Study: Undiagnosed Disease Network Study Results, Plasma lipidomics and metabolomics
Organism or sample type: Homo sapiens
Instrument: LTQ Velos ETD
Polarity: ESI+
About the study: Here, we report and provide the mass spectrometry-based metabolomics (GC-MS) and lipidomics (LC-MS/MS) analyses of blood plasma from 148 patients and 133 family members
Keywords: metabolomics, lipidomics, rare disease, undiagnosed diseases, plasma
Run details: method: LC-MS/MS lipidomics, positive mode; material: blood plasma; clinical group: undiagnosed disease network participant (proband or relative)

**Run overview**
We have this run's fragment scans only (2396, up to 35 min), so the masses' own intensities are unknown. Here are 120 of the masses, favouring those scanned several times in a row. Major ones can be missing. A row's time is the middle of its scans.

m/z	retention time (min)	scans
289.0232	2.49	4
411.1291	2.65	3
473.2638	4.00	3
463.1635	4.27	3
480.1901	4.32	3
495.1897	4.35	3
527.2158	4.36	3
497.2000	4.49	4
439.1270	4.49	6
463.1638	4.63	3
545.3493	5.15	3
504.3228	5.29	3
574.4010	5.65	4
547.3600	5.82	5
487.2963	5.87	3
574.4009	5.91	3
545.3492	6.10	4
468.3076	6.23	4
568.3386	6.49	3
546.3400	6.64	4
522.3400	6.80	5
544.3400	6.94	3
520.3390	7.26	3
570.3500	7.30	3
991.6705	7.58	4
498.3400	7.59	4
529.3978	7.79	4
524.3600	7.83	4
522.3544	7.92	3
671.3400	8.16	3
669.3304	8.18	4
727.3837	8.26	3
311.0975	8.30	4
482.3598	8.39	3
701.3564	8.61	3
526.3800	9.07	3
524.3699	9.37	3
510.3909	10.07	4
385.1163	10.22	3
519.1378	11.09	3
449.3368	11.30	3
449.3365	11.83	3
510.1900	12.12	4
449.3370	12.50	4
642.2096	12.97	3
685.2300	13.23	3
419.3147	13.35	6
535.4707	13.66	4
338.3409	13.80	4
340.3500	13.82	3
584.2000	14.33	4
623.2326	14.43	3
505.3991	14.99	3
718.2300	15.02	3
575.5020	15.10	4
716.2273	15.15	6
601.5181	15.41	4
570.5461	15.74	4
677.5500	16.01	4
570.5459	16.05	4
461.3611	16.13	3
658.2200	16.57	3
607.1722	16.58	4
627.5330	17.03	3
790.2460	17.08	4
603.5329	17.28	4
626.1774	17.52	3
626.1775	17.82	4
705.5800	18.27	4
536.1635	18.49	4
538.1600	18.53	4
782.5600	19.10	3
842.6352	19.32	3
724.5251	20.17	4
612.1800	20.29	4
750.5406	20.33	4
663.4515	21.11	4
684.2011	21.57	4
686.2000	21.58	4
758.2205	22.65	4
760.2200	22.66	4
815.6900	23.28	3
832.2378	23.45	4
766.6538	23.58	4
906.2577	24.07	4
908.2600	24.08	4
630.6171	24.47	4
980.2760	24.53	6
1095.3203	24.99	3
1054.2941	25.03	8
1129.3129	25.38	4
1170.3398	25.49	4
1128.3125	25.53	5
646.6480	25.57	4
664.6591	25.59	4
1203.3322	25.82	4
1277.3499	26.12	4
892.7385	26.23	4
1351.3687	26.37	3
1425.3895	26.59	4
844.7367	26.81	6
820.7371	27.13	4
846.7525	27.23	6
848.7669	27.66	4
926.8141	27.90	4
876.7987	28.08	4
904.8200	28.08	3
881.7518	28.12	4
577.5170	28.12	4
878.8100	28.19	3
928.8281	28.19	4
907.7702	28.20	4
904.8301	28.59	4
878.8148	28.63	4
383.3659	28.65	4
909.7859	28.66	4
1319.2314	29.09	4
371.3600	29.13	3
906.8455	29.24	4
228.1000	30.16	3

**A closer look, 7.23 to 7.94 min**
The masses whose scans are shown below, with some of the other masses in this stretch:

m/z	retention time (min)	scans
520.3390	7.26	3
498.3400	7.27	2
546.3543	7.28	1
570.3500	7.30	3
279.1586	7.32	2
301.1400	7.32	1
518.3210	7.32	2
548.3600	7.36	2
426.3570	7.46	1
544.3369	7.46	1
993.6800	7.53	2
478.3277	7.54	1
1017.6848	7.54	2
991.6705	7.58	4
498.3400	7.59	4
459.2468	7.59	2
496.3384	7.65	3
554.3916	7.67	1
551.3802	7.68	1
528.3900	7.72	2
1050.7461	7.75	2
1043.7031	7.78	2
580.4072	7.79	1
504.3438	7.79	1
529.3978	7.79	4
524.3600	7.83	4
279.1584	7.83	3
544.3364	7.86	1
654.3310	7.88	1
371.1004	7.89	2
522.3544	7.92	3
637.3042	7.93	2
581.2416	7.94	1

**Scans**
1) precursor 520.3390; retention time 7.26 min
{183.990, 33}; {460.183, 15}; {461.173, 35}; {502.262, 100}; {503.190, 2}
Composition C26H51NO7P+; not identified further. This scan alone may not settle the call. Some main peaks are unassigned, so the spectrum may be mixed.

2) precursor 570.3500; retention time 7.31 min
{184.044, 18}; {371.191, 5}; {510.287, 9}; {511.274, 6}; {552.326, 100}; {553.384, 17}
Tentative composition C30H53NO7P+.

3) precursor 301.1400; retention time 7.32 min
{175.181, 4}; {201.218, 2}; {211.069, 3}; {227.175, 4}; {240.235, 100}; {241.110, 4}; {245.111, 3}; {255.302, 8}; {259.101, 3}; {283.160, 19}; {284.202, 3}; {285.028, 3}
Composition C16H22NaO4+; not identified further. This ion alone may not settle the call.

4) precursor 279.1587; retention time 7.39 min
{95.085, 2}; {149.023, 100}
[M+H]+ of C16H22O4; a weak lead is Dibutyl phthalate, CCCCOC(=O)c1ccccc1C(=O)OCCCC or something close to it. (p = 0.52). Likely class: Benzene and substituted derivatives.
Peak assignments: m/z 149.023 C8H5O3+

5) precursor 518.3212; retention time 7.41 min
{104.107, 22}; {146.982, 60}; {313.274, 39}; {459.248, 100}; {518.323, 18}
A weak lead: LPC 16:0, C24H50NO7P, [M+Na]+. (p = 0.64).
Peak assignments: m/z 518.323 C24H50NNaO7P+ (precursor) | m/z 459.248 C21H41NaO7P+ (C3H9N lost) | m/z 313.274 C19H37O3+ | m/z 146.982 C2H5NaO4P+ | m/z 104.107 C5H14NO+

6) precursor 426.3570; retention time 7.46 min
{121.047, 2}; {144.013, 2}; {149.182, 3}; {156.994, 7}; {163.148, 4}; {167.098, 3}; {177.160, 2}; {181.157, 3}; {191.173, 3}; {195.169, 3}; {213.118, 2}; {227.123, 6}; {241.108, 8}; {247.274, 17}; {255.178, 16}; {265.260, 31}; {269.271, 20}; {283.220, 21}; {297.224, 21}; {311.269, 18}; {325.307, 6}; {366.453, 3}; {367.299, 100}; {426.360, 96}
Composition C25H48NO4+; not identified further. This scan alone may not settle the call. Some main peaks are unassigned, so the spectrum may be mixed.

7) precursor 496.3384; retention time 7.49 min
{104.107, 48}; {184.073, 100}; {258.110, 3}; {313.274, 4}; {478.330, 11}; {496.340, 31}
[M+H]+ of LPC 16:0, C24H50NO7P (rule-based lipid annotation).
Peak assignments: m/z 496.340 C24H51NO7P+ (precursor) | m/z 478.330 C24H49NO6P+ (H2O lost) | m/z 184.073 C5H15NO4P+ | m/z 104.107 C5H14NO+

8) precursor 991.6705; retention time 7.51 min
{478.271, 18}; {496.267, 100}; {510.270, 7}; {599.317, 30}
Comes out with scan 7, and together they fit one molecule, C24H50NO7P, as [M+H]+ there and [2M+H]+ here. That would make the ion C48H101N2O14P2+.

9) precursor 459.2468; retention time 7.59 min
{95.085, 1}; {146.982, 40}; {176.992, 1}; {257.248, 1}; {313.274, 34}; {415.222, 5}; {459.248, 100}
[M+Na]+ of C21H41O7P; a weak lead is C=COP(=O)(O)OCC(O)COC(=O)CCCCCCCCCCCCCCC or something close to it. (p = 0.51).
Ranked candidates for C21H41O7P [M+Na]+: 0.25 C=COP(=O)(O)OCC(O)COC(=O)CCCCCCCCCCCCCCC | 0.10 CCCCCCCCCCCCCCCC(=O)OCC(O)COP1(=O)OCCO1 (in silico) | 0.65 something else
Peak assignments: m/z 459.248 C21H41NaO7P+ (precursor) | m/z 415.222 C19H37NaO6P+ (C2H4O lost) | m/z 313.274 C19H37O3+ | m/z 146.982 C2H5NaO4P+

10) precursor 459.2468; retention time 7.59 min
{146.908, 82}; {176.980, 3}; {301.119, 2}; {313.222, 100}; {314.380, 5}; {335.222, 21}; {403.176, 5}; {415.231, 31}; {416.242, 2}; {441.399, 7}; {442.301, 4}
Tentative composition C21H41NaO7P+. This scan alone may not settle the call.

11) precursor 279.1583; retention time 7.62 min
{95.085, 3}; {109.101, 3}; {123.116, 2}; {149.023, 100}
[M+H]+ of C16H22O4; a weak lead is Dibutyl phthalate, CCCCOC(=O)c1ccccc1C(=O)OCCCC or something close to it. (p = 0.52). Likely class: Benzene and substituted derivatives.
Peak assignments: m/z 149.023 C8H5O3+

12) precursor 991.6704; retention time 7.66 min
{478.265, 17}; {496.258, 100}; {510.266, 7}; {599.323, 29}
Comes out with scan 7, and the two masses fit one molecule, C24H50NO7P, as [M+H]+ there and [2M+H]+ here. That would make the ion C48H101N2O14P2+.
Peak assignments: m/z 496.258 C22H44NO7P2+

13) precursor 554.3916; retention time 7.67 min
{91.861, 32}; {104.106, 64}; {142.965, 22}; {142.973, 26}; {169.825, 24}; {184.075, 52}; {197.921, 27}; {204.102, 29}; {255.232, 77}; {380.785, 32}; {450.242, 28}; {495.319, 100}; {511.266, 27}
Tentative composition C26H57N3O7P+. This scan alone may not settle the call. (p = 0.71).
Peak assignments: m/z 495.319 C23H48N2O7P+ (C3H9N lost) | m/z 255.232 C16H31O2+ | m/z 204.102 C12H14NO2+ | m/z 104.106 C5H14NO+

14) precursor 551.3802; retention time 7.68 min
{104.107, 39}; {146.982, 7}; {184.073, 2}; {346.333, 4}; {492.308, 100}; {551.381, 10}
Mass differences fit C3H9N to 492.308. Small ions: 104.107 C5H14NO+. Formula: undetermined. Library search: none.

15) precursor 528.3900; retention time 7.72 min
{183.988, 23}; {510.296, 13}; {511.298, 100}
Tentative composition C29H54NO7+. This scan alone may not settle the call. Some main peaks are unassigned, so the spectrum may be mixed.

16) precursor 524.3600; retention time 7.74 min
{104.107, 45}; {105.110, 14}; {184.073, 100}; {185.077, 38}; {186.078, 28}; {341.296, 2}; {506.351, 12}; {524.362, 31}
Tentative composition C26H53NO7P+. What was isolated is the M+2 isotope of that ion. (p = 0.83)

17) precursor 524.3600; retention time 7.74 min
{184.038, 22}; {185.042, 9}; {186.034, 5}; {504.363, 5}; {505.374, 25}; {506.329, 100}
Tentative composition C26H53NO7P+. What was isolated is the M+2 isotope of that ion.

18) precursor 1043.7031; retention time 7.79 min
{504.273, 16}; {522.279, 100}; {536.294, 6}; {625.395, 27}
Composition C52H105N2O14P2+; not identified further. This scan alone may not settle the call. Some main peaks are unassigned, so the spectrum may be mixed.

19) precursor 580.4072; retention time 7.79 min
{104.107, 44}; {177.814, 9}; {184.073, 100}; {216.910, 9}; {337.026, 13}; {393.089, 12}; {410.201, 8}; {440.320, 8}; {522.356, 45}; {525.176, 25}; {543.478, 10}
Tentative composition C28H59N3O7P+. This scan alone may not settle the call. (p = 0.72).
Peak assignments: m/z 522.356 C26H53NO7P+ (C2H6N2 lost) | m/z 184.073 C5H15NO4P+ | m/z 104.107 C5H14NO+

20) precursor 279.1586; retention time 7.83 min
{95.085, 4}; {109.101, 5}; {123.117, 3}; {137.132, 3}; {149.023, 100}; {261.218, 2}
[M+H]+ of C16H22O4; a weak lead is Dibutyl phthalate, CCCCOC(=O)c1ccccc1C(=O)OCCCC or something close to it. (p = 0.51). Likely class: Benzene and substituted derivatives.
Peak assignments: m/z 149.023 C8H5O3+ | m/z 109.101 C8H13+

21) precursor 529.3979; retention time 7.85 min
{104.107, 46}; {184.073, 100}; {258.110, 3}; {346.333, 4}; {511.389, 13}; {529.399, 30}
Mass differences fit H2O to 511.389. Formula candidates: C32H53N2O4+ 0.79; C25H58N2O7P+ 0.19. Top candidate: [M+H]+ of C32H52N2O4. If C32H53N2O4+: fragments: 511.389 C32H51N2O3+, 104.107 C5H14NO+. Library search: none.

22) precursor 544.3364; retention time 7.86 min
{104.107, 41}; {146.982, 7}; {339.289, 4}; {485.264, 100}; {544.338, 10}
A weak lead: LPC 18:1, C26H52NO7P, [M+Na]+. This ion alone may not settle the call. (p = 0.51).
Peak assignments: m/z 544.338 C26H52NNaO7P+ (precursor) | m/z 485.264 C23H43NaO7P+ (C3H9N lost) | m/z 146.982 C2H5NaO4P+ | m/z 104.107 C5H14NO+

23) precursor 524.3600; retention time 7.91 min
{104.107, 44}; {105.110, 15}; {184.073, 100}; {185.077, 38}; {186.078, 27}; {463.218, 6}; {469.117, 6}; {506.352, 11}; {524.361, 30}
Composition C26H53NO7P+; not identified further. (p = 0.95) Likely class: Glycerophospholipids. What was isolated is the M+2 isotope of that ion.

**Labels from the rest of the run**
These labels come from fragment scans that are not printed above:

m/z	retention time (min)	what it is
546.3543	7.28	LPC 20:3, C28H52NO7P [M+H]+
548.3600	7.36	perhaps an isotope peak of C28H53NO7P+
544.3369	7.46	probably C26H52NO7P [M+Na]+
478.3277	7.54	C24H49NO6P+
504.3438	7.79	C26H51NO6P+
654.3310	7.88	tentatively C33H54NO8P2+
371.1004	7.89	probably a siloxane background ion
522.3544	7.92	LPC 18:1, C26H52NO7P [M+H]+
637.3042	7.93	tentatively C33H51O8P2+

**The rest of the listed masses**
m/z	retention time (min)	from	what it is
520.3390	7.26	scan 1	probably C26H51NO7P+ (the spectrum may be mixed)
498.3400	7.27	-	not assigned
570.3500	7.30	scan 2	tentatively C30H53NO7P+
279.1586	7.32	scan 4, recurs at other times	tentatively Dibutyl phthalate or an isomer, C16H22O4 [M+H]+, usually a lab contaminant (perhaps background, or a peak's tail)
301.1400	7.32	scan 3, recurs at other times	probably C16H22NaO4+ (perhaps background, or a peak's tail)
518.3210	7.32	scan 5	tentatively LPC 16:0, C24H50NO7P [M+Na]+
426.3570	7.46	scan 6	probably C25H48NO4+ (the spectrum may be mixed)
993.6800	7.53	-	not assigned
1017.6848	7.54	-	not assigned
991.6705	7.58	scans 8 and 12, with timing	probably [2M+H]+ of the molecule that gives 496.3384 (LPC 16:0)
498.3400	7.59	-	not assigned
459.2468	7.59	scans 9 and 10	tentatively C=COP(=O)(O)OCC(O)COC(=O)CCCCCCCCCCCCCCC or an isomer, C21H41O7P [M+Na]+
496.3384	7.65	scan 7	LPC 16:0, C24H50NO7P [M+H]+
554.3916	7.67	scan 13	tentatively C26H57N3O7P+
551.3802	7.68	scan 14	not assigned
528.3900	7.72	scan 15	tentatively C29H54NO7+ (the spectrum may be mixed)
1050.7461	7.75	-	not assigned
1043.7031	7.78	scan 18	probably C52H105N2O14P2+ (the spectrum may be mixed)
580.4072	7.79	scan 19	tentatively C28H59N3O7P+
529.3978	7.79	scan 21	not assigned
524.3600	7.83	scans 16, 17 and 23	perhaps an isotope peak of C26H53NO7P+
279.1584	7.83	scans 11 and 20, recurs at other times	tentatively Dibutyl phthalate or an isomer, C16H22O4 [M+H]+, usually a lab contaminant (perhaps background, or a peak's tail)
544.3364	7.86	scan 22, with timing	probably [M+Na]+ of the molecule that gives 522.3544 (LPC 18:1)
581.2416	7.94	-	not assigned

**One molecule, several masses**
- At 7.65 min, 2 masses probably come from one molecule, LPC 16:0 (C24H50NO7P): 496.3384 [M+H]+ and 991.6705 [2M+H]+.
- At 7.92 min, 2 masses probably come from one molecule, LPC 18:1 (C26H52NO7P): 522.3544 [M+H]+ and 544.3364 [M+Na]+.